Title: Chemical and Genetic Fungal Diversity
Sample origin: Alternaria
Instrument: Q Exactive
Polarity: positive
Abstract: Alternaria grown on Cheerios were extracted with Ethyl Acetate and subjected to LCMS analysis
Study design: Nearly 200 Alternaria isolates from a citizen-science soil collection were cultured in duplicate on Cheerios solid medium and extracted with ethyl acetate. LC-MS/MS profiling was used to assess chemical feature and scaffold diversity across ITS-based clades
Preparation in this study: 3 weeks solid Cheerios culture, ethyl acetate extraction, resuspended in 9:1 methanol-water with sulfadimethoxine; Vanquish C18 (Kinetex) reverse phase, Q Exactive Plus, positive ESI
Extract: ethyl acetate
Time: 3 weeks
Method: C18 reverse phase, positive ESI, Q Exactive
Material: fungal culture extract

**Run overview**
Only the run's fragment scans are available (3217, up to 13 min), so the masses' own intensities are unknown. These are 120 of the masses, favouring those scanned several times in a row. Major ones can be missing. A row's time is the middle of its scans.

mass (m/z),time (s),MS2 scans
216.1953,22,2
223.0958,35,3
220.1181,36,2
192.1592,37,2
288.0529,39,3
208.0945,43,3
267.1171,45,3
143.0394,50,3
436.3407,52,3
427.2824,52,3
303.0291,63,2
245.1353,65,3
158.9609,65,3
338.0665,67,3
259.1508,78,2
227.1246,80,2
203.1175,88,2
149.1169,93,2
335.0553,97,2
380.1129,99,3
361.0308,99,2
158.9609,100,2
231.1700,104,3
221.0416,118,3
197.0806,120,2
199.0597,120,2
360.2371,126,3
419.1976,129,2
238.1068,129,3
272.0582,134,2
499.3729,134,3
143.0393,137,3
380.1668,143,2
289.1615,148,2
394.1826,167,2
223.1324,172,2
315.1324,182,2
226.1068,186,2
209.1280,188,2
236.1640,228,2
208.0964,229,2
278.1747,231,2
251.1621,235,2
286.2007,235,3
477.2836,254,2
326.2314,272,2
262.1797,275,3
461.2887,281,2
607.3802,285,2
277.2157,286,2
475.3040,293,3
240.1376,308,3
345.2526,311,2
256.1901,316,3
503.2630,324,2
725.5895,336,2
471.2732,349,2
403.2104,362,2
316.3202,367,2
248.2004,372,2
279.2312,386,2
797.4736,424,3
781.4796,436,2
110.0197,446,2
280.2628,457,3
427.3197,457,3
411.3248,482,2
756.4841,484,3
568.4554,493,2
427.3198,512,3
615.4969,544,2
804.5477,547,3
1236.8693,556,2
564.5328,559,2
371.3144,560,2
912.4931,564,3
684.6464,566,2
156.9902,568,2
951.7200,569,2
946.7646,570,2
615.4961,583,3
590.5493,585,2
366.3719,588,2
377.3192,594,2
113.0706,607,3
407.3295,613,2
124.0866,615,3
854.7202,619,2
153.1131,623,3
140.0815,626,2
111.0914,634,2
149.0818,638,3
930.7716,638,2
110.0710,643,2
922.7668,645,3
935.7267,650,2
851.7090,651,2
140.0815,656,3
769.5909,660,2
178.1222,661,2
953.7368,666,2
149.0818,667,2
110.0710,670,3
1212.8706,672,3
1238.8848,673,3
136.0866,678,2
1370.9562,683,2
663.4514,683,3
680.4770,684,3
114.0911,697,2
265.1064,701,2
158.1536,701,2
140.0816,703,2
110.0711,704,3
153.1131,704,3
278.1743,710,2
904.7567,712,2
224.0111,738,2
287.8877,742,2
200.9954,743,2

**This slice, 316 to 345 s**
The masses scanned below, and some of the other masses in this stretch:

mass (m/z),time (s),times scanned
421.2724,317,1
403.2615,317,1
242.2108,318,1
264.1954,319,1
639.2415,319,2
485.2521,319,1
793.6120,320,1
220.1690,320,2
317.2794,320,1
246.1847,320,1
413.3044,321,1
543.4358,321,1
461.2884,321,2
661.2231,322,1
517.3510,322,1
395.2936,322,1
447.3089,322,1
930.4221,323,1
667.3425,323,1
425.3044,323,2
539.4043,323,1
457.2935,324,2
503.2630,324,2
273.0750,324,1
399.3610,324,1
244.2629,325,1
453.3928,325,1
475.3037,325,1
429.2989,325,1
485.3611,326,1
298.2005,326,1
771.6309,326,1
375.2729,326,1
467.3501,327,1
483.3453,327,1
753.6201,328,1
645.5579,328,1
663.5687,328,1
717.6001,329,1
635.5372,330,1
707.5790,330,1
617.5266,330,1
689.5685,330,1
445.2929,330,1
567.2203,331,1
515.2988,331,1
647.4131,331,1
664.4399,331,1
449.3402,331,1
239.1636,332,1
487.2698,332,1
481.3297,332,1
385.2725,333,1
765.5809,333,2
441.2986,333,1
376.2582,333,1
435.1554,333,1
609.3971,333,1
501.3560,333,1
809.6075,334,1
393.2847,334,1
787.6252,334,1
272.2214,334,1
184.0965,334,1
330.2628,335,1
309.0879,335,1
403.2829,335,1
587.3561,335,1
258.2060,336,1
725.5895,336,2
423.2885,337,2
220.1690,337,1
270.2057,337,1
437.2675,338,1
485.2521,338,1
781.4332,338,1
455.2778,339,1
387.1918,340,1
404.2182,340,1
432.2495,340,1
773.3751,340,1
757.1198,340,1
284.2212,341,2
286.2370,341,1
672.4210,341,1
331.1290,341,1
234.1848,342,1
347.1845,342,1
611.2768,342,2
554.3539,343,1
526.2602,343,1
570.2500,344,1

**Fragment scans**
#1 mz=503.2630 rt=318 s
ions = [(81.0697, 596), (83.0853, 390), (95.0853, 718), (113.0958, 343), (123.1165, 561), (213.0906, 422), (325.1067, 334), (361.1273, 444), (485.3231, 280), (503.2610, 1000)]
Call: Tentative composition C28H39O8+. A better scan would help confirm this.
Fragment ions:
  81.0697 C6H9+
  83.0853 C6H11+
  95.0853 C7H11+
  113.0958 C7H13O+
  123.1165 C9H15+
  213.0906 C14H13O2+
  361.1273 C19H21O7+
  503.2610 C28H39O8+ (precursor)

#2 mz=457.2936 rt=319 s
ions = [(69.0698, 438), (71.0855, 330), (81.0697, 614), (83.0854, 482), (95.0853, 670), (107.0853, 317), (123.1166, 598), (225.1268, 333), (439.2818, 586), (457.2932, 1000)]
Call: The ion is C28H41O5+.
Fragment ions:
  69.0698 C5H9+
  71.0855 C5H11+
  81.0697 C6H9+
  83.0854 C6H11+
  95.0853 C7H11+
  107.0853 C8H11+
  123.1166 C9H15+
  225.1268 C16H17O+
  439.2818 C28H39O4+ loss of H2O
  457.2932 C28H41O5+ (precursor)

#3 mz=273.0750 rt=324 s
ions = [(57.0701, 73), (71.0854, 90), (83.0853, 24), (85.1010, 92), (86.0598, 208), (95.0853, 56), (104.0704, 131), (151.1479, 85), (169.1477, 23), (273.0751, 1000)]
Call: Likely formula C15H12O5 ([M+H]+, ion C15H13O5+).

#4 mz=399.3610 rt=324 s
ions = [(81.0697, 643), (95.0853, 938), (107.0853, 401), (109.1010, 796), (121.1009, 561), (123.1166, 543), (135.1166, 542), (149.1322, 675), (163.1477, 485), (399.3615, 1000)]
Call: The ion is C28H47O+.
Fragment ions:
  81.0697 C6H9+
  95.0853 C7H11+
  107.0853 C8H11+
  109.1010 C8H13+
  123.1166 C9H15+
  135.1166 C10H15+
  149.1322 C11H17+
  163.1477 C12H19+
  399.3615 C28H47O+ (precursor)

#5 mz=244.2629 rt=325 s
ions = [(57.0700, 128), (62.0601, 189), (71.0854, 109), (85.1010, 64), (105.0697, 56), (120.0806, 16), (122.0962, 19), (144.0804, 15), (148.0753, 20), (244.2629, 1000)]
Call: The ion is C15H34NO+.
Fragment ions:
  57.0700 C4H9+
  62.0601 C2H8NO+
  71.0854 C5H11+
  85.1010 C6H13+
  244.2629 C15H34NO+ (precursor)

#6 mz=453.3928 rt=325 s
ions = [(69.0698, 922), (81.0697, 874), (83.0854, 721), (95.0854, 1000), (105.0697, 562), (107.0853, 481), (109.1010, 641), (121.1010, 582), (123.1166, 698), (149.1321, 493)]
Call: Likely formula C28H52O4 ([M+H]+, ion C28H53O4+). Likely class: Prenol lipids. A better scan would help confirm this.
Fragment ions:
  69.0698 C5H9+
  81.0697 C6H9+
  83.0854 C6H11+
  95.0854 C7H11+
  105.0697 C8H9+
  107.0853 C8H11+
  109.1010 C8H13+
  123.1166 C9H15+
  149.1321 C11H17+

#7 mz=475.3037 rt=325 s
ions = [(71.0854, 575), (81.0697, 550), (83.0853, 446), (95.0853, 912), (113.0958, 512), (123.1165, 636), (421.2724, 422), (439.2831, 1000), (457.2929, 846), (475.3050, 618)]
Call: The ion is C28H43O6+.
Fragment ions:
  71.0854 C5H11+
  81.0697 C6H9+
  83.0853 C6H11+
  95.0853 C7H11+
  113.0958 C7H13O+
  123.1165 C9H15+
  421.2724 C28H37O3+ loss of 3 H2O
  439.2831 C28H39O4+ loss of 2 H2O
  457.2929 C28H41O5+ loss of H2O
  475.3050 C28H43O6+ (precursor)

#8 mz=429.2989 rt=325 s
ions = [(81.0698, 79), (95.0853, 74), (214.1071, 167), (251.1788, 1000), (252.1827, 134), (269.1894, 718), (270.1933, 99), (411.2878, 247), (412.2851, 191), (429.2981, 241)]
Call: The ion is C27H41O4+.
Fragment ions:
  81.0698 C6H9+
  95.0853 C7H11+
  251.1788 C19H23+
  269.1894 C19H25O+
  411.2878 C27H39O3+ loss of H2O
  429.2981 C27H41O4+ (precursor)

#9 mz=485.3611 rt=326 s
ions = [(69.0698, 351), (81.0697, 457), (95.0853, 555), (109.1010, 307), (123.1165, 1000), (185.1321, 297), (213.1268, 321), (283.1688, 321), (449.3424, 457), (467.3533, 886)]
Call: The ion is C31H49O4+.
Fragment ions:
  69.0698 C5H9+
  81.0697 C6H9+
  95.0853 C7H11+
  109.1010 C8H13+
  123.1165 C9H15+
  185.1321 C14H17+
  213.1268 C15H17O+
  283.1688 C19H23O2+

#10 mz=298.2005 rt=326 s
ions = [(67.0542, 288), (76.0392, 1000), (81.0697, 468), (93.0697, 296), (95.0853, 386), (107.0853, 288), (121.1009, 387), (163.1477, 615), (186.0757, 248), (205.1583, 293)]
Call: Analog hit: 3-hydroxylauroyl glycine | CCCCCCCCCC(O)CC(=O)NCC(=O)O | [M+H-H2O]+ | delta +42.0106 | +C2H2O. Ion formula C16H28NO4+. The formula is firmer than the structure.
Fragment ions:
  67.0542 C5H7+
  76.0392 C2H6NO2+
  81.0697 C6H9+
  93.0697 C7H9+
  95.0853 C7H11+
  107.0853 C8H11+
  163.1477 C12H19+
  205.1583 C14H21O+ loss of C2H7NO3

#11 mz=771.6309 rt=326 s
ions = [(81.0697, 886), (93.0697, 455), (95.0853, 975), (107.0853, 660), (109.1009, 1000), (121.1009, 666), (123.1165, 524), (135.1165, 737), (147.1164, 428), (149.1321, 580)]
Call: Small ions: 149.1321 C11H17+, 147.1164 C11H15+, 135.1165 C10H15+, 123.1165 C9H15+, 109.1009 C8H13+, 107.0853 C8H11+, 95.0853 C7H11+, 93.0697 C7H9+, 81.0697 C6H9+.

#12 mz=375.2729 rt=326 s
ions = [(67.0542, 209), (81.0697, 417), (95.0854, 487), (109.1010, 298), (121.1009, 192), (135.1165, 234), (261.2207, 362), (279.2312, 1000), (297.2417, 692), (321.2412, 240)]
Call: Likely formula C20H38O6 ([M+H]+, ion C20H39O6+). Likely class: Fatty Acyls.
Fragment ions:
  67.0542 C5H7+
  81.0697 C6H9+
  95.0854 C7H11+
  109.1010 C8H13+
  135.1165 C10H15+
  261.2207 C18H29O+
  279.2312 C18H31O2+
  297.2417 C18H33O3+ loss of C2H6O3
  321.2412 C20H33O3+ loss of 3 H2O

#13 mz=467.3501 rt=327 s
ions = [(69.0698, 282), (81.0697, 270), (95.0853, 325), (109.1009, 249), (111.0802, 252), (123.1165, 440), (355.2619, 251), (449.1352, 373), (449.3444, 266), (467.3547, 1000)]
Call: Small ions: 123.1165 C9H15+, 111.0802 C7H11O+, 109.1009 C8H13+, 95.0853 C7H11+, 81.0697 C6H9+, 69.0698 C5H9+.

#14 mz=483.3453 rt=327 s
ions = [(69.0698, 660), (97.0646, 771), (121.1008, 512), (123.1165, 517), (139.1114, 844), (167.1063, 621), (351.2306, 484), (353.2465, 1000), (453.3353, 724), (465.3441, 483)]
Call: The ion is C31H47O4+.
Fragment ions:
  69.0698 C5H9+
  97.0646 C6H9O+
  123.1165 C9H15+
  139.1114 C9H15O+
  167.1063 C10H15O2+
  351.2306 C24H31O2+
  353.2465 C24H33O2+
  453.3353 C30H45O3+ loss of CH2O

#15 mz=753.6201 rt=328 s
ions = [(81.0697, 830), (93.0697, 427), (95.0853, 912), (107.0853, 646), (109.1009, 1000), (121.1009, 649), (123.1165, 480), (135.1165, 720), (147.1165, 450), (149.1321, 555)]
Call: Small ions: 149.1321 C11H17+, 147.1165 C11H15+, 135.1165 C10H15+, 123.1165 C9H15+, 109.1009 C8H13+, 107.0853 C8H11+, 95.0853 C7H11+, 93.0697 C7H9+, 81.0697 C6H9+. Candidate ion formulas, none certain: C45H85O8+, score 0.39.

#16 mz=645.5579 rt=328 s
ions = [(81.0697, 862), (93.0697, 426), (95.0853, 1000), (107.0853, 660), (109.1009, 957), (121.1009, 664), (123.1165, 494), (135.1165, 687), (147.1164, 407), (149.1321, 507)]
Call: Formula only (level 4): ion C45H73O2+; adduct uncertain.
Fragment ions:
  81.0697 C6H9+
  93.0697 C7H9+
  95.0853 C7H11+
  107.0853 C8H11+
  109.1009 C8H13+
  123.1165 C9H15+
  135.1165 C10H15+
  147.1164 C11H15+
  149.1321 C11H17+

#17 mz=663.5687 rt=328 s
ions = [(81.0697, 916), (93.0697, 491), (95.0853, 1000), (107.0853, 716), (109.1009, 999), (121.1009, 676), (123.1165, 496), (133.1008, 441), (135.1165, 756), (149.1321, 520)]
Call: Tentative composition C45H75O3+.
Fragment ions:
  81.0697 C6H9+
  93.0697 C7H9+
  95.0853 C7H11+
  107.0853 C8H11+
  109.1009 C8H13+
  123.1165 C9H15+
  133.1008 C10H13+
  135.1165 C10H15+
  149.1321 C11H17+

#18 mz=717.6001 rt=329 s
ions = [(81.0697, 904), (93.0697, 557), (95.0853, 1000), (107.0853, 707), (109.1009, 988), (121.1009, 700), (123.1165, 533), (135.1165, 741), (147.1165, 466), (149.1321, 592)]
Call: Candidate ion formulas, none certain: C45H81O6+, score 0.82. If right, neutral C45H80O6, [M+H]+. Under C45H81O6+: fragment formulas: 149.1321 C11H17+, 147.1165 C11H15+, 135.1165 C10H15+, 123.1165 C9H15+, 109.1009 C8H13+, 107.0853 C8H11+, 95.0853 C7H11+, 93.0697 C7H9+, 81.0697 C6H9+.

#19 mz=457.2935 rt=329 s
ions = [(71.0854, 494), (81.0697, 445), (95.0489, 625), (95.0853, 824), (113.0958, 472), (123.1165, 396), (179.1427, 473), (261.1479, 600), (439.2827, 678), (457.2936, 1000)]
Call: The ion is C28H41O5+. Likely class: Steroids and steroid derivatives.
Fragment ions:
  71.0854 C5H11+
  81.0697 C6H9+
  95.0489 C6H7O+
  95.0853 C7H11+
  113.0958 C7H13O+
  123.1165 C9H15+
  179.1427 C12H19O+
  261.1479 C16H21O3+
  439.2827 C28H39O4+ loss of H2O
  457.2936 C28H41O5+ (precursor)

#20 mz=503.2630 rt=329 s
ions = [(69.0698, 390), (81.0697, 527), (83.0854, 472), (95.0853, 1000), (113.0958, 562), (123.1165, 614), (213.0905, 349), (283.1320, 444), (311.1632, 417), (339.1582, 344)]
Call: Tentative composition C28H39O8+.
Fragment ions:
  69.0698 C5H9+
  81.0697 C6H9+
  83.0854 C6H11+
  95.0853 C7H11+
  113.0958 C7H13O+
  123.1165 C9H15+
  213.0905 C14H13O2+
  283.1320 C18H19O3+
  311.1632 C20H23O3+
  339.1582 C21H23O4+

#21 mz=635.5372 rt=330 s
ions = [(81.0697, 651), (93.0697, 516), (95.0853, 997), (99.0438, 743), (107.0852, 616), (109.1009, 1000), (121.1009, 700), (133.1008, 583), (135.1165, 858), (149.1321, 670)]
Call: The ion is best explained as C43H71O3+.
Fragment ions:
  81.0697 C6H9+
  93.0697 C7H9+
  95.0853 C7H11+
  99.0438 C5H7O2+
  107.0852 C8H11+
  109.1009 C8H13+
  133.1008 C10H13+
  135.1165 C10H15+
  149.1321 C11H17+

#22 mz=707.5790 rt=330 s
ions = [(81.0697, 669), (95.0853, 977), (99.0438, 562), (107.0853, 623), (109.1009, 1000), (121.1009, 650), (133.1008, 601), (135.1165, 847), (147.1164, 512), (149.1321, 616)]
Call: Candidate ion formulas, none certain: C43H79O7+, score 0.57. If right, neutral C43H78O7, [M+H]+. Under C43H79O7+: fragments: 149.1321 C11H17+, 147.1164 C11H15+, 135.1165 C10H15+, 133.1008 C10H13+, 109.1009 C8H13+, 107.0853 C8H11+, 99.0438 C5H7O2+, 95.0853 C7H11+, 81.0697 C6H9+.

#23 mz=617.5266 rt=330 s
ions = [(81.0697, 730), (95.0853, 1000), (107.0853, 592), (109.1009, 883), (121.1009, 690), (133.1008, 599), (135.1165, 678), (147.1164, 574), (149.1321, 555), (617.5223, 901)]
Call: The ion is best explained as C43H69O2+.
Fragment ions:
  81.0697 C6H9+
  95.0853 C7H11+
  107.0853 C8H11+
  109.1009 C8H13+
  133.1008 C10H13+
  135.1165 C10H15+
  147.1164 C11H15+
  149.1321 C11H17+
  617.5223 C43H69O2+ (precursor)

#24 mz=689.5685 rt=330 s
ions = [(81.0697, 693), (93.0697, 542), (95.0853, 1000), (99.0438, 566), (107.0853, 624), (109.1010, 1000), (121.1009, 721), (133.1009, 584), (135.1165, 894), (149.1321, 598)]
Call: Candidate ion formulas, none certain: C43H77O6+, score 0.59. If right, neutral C43H76O6, [M+H]+. Under C43H77O6+: fragment formulas: 149.1321 C11H17+, 135.1165 C10H15+, 133.1009 C10H13+, 109.1010 C8H13+, 107.0853 C8H11+, 99.0438 C5H7O2+, 95.0853 C7H11+, 93.0697 C7H9+, 81.0697 C6H9+.

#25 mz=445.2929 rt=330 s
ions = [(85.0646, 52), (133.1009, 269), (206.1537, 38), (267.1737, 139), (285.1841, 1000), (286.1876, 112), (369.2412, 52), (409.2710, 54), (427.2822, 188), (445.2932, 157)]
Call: The ion is C27H41O5+.
Fragment ions:
  85.0646 C5H9O+
  133.1009 C10H13+
  267.1737 C19H23O+
  285.1841 C19H25O2+
  369.2412 C24H33O3+ loss of C3H8O2
  427.2822 C27H39O4+ loss of H2O
  445.2932 C27H41O5+ (precursor)

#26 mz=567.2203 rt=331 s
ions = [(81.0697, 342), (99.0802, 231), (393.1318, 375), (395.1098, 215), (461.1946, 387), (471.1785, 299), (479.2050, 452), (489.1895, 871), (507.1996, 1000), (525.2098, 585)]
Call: The ion is C31H35O10+.
Fragment ions:
  81.0697 C6H9+
  99.0802 C6H11O+
  393.1318 C23H21O6+
  461.1946 C28H29O6+
  471.1785 C29H27O6+
  479.2050 C28H31O7+ loss of C3H4O3
  489.1895 C29H29O7+ loss of C2H6O3
  507.1996 C29H31O8+ loss of C2H4O2
  525.2098 C29H33O9+ loss of C2H2O

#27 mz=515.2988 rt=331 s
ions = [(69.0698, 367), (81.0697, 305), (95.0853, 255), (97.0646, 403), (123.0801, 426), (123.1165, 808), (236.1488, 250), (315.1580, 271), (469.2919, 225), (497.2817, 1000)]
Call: Tentative composition C30H43O7+.
Fragment ions:
  69.0698 C5H9+
  81.0697 C6H9+
  95.0853 C7H11+
  97.0646 C6H9O+
  123.0801 C8H11O+
  123.1165 C9H15+
  315.1580 C19H23O4+

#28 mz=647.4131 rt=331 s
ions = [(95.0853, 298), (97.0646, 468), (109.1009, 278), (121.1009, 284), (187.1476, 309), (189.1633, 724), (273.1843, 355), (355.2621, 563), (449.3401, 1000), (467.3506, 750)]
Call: Likely formula C37H58O9 ([M+H]+, ion C37H59O9+).
Fragment ions:
  95.0853 C7H11+
  97.0646 C6H9O+
  109.1009 C8H13+
  187.1476 C14H19+
  189.1633 C14H21+
  273.1843 C18H25O2+
  355.2621 C24H35O2+
  449.3401 C31H45O2+
  467.3506 C31H47O3+

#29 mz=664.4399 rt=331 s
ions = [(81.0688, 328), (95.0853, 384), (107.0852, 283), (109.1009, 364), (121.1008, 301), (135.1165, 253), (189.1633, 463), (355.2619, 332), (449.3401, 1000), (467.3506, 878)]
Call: Appears at about the same time as scan 28, and together they fit one molecule, C37H58O9, as [M+H]+ there and [M+NH4]+ here. So this ion is probably C37H62NO9+.
Fragment ions:
  81.0688 C6H9+
  95.0853 C7H11+
  107.0852 C8H11+
  109.1009 C8H13+
  135.1165 C10H15+
  189.1633 C14H21+
  355.2619 C24H35O2+
  467.3506 C31H47O3+

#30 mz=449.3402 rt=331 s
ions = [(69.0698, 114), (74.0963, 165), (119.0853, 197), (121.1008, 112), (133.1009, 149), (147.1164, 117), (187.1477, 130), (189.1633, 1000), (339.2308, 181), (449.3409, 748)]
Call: Tentative composition C31H45O2+.
Fragment ions:
  69.0698 C5H9+
  119.0853 C9H11+
  133.1009 C10H13+
  147.1164 C11H15+
  187.1477 C14H19+
  189.1633 C14H21+
  339.2308 C23H31O2+
  449.3409 C31H45O2+ (precursor)

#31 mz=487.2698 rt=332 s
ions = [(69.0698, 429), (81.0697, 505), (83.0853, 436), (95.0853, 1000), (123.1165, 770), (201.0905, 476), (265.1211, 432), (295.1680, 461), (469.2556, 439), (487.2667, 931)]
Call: Tentative composition C28H39O7+. A better scan would help confirm this.
Fragment ions:
  69.0698 C5H9+
  81.0697 C6H9+
  83.0853 C6H11+
  95.0853 C7H11+
  123.1165 C9H15+
  201.0905 C13H13O2+
  265.1211 C18H17O2+
  295.1680 C20H23O2+
  487.2667 C28H39O7+ (precursor)
Possible structures for C28H38O7 [M+H]+ (probability):
  Bongkrek acid, COC(CC=CC=CCCC=CCC(C)C=CC(=CC(=O)O)CC(=O)O)C(C)=CC=C(C)C(=O)O: 0.17
  not listed: 0.83

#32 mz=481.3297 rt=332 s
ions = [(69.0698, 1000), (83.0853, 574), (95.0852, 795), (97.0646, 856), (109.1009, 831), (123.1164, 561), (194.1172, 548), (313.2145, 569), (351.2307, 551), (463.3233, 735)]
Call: Tentative composition C31H45O4+. Another ion of the same compound would help confirm this.
Fragment ions:
  69.0698 C5H9+
  83.0853 C6H11+
  95.0852 C7H11+
  97.0646 C6H9O+
  109.1009 C8H13+
  123.1164 C9H15+
  313.2145 C21H29O2+
  351.2307 C24H31O2+

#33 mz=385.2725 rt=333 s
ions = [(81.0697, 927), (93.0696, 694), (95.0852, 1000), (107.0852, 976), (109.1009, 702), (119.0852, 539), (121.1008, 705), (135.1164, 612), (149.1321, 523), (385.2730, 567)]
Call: Neutral formula C25H38O4 ([M+H-H2O]+); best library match terpestacin, SMILES CC1=CCC2(C)C(=O)C(O)=C(C(C)CO)C2CC=C(C)C(O)CCC(C)=CCC1.
Fragment ions:
  81.0697 C6H9+
  93.0696 C7H9+
  95.0852 C7H11+
  107.0852 C8H11+
  109.1009 C8H13+
  119.0852 C9H11+
  135.1164 C10H15+
  149.1321 C11H17+
  385.2730 C25H37O3+ (precursor)

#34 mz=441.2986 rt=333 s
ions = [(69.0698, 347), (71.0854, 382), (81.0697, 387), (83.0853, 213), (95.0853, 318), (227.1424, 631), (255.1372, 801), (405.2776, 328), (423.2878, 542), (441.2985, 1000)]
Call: The ion is C28H41O4+.
Fragment ions:
  69.0698 C5H9+
  71.0854 C5H11+
  81.0697 C6H9+
  83.0853 C6H11+
  95.0853 C7H11+
  227.1424 C16H19O+
  255.1372 C17H19O2+
  405.2776 C28H37O2+ loss of 2 H2O
  423.2878 C28H39O3+ loss of H2O
  441.2985 C28H41O4+ (precursor)

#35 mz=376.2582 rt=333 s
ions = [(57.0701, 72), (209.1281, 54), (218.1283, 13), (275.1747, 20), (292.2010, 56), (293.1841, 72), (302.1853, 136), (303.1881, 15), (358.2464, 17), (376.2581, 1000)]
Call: [M+H]+ of C21H33N3O3, probably CC(C)(C)C(=O)Nc1cc(NC(=O)C(C)(C)C)cc(NC(=O)C(C)(C)C)c1.
Fragment ions:
  57.0701 C4H9+ (piece *C(C)(C)C)
  209.1281 C11H17N2O2+
  218.1283 C12H16N3O+
  275.1747 C16H23N2O2+ (piece *c1cc(NC(=O)C(C)(C)C)cc(NC(=O)C(C)(C)C)c1)
  292.2010 C16H26N3O2+ (piece *Nc1cc(NC(=O)C(C)(C)C)cc(NC(=O)C(C)(C)C)c1)
  302.1853 C17H24N3O2+ loss of C4H10O
  376.2581 C21H34N3O3+ (precursor)
Possible structures for C21H33N3O3 [M+H]+ (probability):
  CC(C)(C)C(=O)Nc1cc(NC(=O)C(C)(C)C)cc(NC(=O)C(C)(C)C)c1: 0.76
  not listed: 0.24

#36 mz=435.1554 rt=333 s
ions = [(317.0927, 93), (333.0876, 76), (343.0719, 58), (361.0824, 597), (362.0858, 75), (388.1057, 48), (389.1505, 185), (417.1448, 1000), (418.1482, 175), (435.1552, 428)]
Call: Likely formula C23H27ClO6 ([M+H]+, ion C23H28ClO6+).
Fragment ions:
  317.0927 C18H18ClO3+
  333.0876 C18H18ClO4+
  361.0824 C19H18ClO5+ loss of C4H10O
  389.1505 C22H26ClO4+ loss of CH2O2
  417.1448 C23H26ClO5+ loss of H2O
  435.1552 C23H28ClO6+ (precursor)
Possible structures for C23H27ClO6 [M+H]+ (probability):
  chaetomugilin D, CCC(C)C=CC1=CC2=C(Cl)C(=O)C3(C)OC4(O)C(C)C(C)OC(=O)C4C3C2=CO1: 0.08
  CCC(C)C=CC1=CC2=C(Cl)C(=O)C3OC4(O)C(C)C(C)OC(=O)C4(C)C3C2=CO1: 0.03
  not listed: 0.89

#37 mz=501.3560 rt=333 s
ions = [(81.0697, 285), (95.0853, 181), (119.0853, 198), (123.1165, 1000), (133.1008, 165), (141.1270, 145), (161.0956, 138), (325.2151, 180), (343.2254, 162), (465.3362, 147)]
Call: The ion is C31H49O5+.
Fragment ions:
  81.0697 C6H9+
  95.0853 C7H11+
  119.0853 C9H11+
  123.1165 C9H15+
  133.1008 C10H13+
  141.1270 C9H17O+
  161.0956 C11H13O+
  325.2151 C22H29O2+
  343.2254 C22H31O3+
  465.3362 C31H45O3+ loss of 2 H2O

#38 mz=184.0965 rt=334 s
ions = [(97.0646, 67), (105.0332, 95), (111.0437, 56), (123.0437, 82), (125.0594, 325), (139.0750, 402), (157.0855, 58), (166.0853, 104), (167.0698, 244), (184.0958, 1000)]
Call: Likely formula C9H13NO3 ([M+H]+, ion C9H14NO3+).
Fragment ions:
  97.0646 C6H9O+ loss of C3H5NO2
  105.0332 C7H5O+
  111.0437 C6H7O2+ loss of C3H7NO
  123.0437 C7H7O2+ loss of C2H7NO
  125.0594 C7H9O2+ loss of C2H5NO
  139.0750 C8H11O2+ loss of CH3NO
  157.0855 C8H13O3+ loss of HCN
  166.0853 C9H12NO2+ loss of H2O
  167.0698 C9H11O3+ loss of NH3
  184.0958 C9H14NO3+ (precursor)
Possible structures for C9H13NO3 [M+H]+ (probability):
  3-Aipta, CC(=O)C1=C(O)C(C(C)C)NC1=O: 0.20
  not listed: 0.80

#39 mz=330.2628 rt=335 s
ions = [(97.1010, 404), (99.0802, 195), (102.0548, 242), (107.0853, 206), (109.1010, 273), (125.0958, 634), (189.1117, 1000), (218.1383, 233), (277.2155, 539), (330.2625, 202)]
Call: The ion is C18H36NO4+.
Fragment ions:
  97.1010 C7H13+
  99.0802 C6H11O+
  107.0853 C8H11+
  109.1010 C8H13+
  125.0958 C8H13O+
  189.1117 C9H17O4+
  218.1383 C10H20NO4+
  277.2155 C18H29O2+ loss of 2 H2O + NH3
  330.2625 C18H36NO4+ (precursor)

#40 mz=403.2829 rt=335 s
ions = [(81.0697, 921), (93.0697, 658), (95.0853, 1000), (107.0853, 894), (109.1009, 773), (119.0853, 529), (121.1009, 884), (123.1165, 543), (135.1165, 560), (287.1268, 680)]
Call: Comes out with scan 33, and the two masses fit one molecule, C25H38O4, as [M+H-H2O]+ there and [M+H]+ here. That would make the ion C25H39O4+.
Fragment ions:
  81.0697 C6H9+
  93.0697 C7H9+
  95.0853 C7H11+
  107.0853 C8H11+
  109.1009 C8H13+
  119.0853 C9H11+
  123.1165 C9H15+
  135.1165 C10H15+
Possible structures for C25H38O4 [M+H]+ (probability):
  terpestacin, CC1=CCC2(C)C(=O)C(O)=C(C(C)CO)C2CC=C(C)C(O)CCC(C)=CCC1: 0.50
  not listed: 0.50

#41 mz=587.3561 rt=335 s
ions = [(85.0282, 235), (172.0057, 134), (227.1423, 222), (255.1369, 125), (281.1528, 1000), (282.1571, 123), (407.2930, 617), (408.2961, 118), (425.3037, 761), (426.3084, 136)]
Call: The ion is C34H51O8+.
Fragment ions:
  85.0282 C4H5O2+
  227.1423 C16H19O+
  255.1369 C17H19O2+
  281.1528 C19H21O2+
  407.2930 C28H39O2+
  425.3037 C28H41O3+

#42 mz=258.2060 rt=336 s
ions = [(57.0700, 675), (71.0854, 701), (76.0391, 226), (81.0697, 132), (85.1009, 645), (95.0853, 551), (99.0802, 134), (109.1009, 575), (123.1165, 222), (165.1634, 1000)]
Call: Likely formula C14H27NO3 ([M+H]+, ion C14H28NO3+).
Fragment ions:
  57.0700 C4H9+
  71.0854 C5H11+
  76.0391 C2H6NO2+
  81.0697 C6H9+
  85.1009 C6H13+
  95.0853 C7H11+
  99.0802 C6H11O+
  109.1009 C8H13+
  123.1165 C9H15+
  165.1634 C12H21+ loss of C2H7NO3

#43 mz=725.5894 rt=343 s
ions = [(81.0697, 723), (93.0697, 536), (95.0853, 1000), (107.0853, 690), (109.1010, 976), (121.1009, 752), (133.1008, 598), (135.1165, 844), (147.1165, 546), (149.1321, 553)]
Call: Candidate ion formulas, none certain: C43H81O8+, score 0.54. If right, neutral C43H80O8, [M+H]+. Under C43H81O8+: peaks explained: 149.1321 C11H17+, 147.1165 C11H15+, 135.1165 C10H15+, 133.1008 C10H13+, 109.1010 C8H13+, 107.0853 C8H11+, 95.0853 C7H11+, 93.0697 C7H9+, 81.0697 C6H9+.

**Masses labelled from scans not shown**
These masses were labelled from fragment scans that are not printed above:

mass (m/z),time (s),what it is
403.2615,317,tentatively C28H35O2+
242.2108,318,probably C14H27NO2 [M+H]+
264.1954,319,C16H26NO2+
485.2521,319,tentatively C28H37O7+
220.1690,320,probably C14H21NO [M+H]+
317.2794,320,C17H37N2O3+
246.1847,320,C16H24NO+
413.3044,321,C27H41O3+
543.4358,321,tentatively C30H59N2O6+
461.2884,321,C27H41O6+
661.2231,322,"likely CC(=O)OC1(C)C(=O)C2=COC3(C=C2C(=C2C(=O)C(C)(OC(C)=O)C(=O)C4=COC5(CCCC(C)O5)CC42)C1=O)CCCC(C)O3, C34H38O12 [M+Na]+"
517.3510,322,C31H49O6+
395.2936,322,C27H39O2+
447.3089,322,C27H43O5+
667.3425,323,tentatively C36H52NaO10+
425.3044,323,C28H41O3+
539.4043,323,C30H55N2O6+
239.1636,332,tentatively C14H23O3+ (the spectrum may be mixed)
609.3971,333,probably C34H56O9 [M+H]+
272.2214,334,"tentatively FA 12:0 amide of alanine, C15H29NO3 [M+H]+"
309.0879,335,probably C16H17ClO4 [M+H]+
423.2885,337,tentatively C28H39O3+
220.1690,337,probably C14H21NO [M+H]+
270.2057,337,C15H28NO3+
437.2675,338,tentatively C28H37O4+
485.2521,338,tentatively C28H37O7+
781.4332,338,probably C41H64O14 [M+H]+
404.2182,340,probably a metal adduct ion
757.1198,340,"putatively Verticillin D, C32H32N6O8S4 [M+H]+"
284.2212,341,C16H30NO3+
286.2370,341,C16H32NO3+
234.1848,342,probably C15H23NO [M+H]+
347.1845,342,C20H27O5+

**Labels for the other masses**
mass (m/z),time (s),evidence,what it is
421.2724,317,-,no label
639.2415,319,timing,probably [M+H]+ of the molecule that gives 661.2231 (C34H38O12)
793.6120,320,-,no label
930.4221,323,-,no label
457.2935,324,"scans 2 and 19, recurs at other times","C28H41O5+ (perhaps background, or a peak's tail)"
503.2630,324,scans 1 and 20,tentatively C28H39O8+
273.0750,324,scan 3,probably C15H12O5 [M+H]+
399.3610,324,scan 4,C28H47O+
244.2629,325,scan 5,C15H34NO+
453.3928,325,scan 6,probably C28H52O4 [M+H]+
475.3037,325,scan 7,C28H43O6+
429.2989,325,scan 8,C27H41O4+
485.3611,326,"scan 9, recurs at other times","C31H49O4+ (perhaps background, or a peak's tail)"
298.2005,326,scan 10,C16H28NO4+
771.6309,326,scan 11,no label
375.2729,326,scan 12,probably C20H38O6 [M+H]+
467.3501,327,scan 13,no label
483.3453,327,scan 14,C31H47O4+
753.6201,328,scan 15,no label
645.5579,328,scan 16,C45H73O2+
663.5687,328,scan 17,tentatively C45H75O3+
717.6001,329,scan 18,no label
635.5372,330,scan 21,C43H71O3+
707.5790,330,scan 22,no label
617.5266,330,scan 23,C43H69O2+
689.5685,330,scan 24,no label
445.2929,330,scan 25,C27H41O5+
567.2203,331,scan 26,C31H35O10+
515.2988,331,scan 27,tentatively C30H43O7+
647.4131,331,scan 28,probably C37H58O9 [M+H]+
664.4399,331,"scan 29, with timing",probably [M+NH4]+ of the molecule that gives 647.4131 (C37H58O9)
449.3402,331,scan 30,tentatively C31H45O2+
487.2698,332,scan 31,tentatively C28H39O7+
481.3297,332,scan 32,tentatively C31H45O4+
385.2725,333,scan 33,"putatively terpestacin, C25H38O4 [M+H-H2O]+"
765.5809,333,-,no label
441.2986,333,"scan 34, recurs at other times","C28H41O4+ (perhaps background, or a peak's tail)"
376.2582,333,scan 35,"likely CC(C)(C)C(=O)Nc1cc(NC(=O)C(C)(C)C)cc(NC(=O)C(C)(C)C)c1, C21H33N3O3 [M+H]+, usually a lab contaminant"
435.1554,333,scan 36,probably C23H27ClO6 [M+H]+
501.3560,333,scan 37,C31H49O5+
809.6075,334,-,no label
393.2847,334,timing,"probably [M+NH4]+ of the molecule that gives 376.2582 (C21H33N3O3), usually a lab contaminant"
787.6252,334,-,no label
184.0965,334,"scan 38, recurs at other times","probably C9H13NO3 [M+H]+ (perhaps background, or a peak's tail)"
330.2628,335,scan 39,C18H36NO4+
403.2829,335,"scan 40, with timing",probably [M+H]+ of the molecule that gives 385.2725 (putatively terpestacin)
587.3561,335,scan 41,C34H51O8+
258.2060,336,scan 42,probably C14H27NO3 [M+H]+
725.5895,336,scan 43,no label
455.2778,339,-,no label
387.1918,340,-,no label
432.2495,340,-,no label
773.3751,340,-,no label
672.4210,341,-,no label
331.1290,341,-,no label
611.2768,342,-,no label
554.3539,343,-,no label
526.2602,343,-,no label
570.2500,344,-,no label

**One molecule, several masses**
- At 322 s, 2 masses probably come from one molecule, likely CC(=O)OC1(C)C(=O)C2=COC3(C=C2C(=C2C(=O)C(C)(OC(C)=O)C(=O)C4=COC5(CCCC(C)O5)CC42)C1=O)CCCC(C)O3 (C34H38O12): 661.2231 [M+Na]+ and 639.2415 [M+H]+.
- At 331 s, 2 masses probably come from one molecule, C37H58O9: 647.4131 [M+H]+ and 664.4399 [M+NH4]+.
- At 333 s, 2 masses probably come from one molecule, putatively terpestacin (C25H38O4): 385.2725 [M+H-H2O]+ and 403.2829 [M+H]+.
- At 333 s, 2 masses probably come from one molecule, likely CC(C)(C)C(=O)Nc1cc(NC(=O)C(C)(C)C)cc(NC(=O)C(C)(C)C)c1 (C21H33N3O3), usually a lab contaminant: 376.2582 [M+H]+ and 393.2847 [M+NH4]+.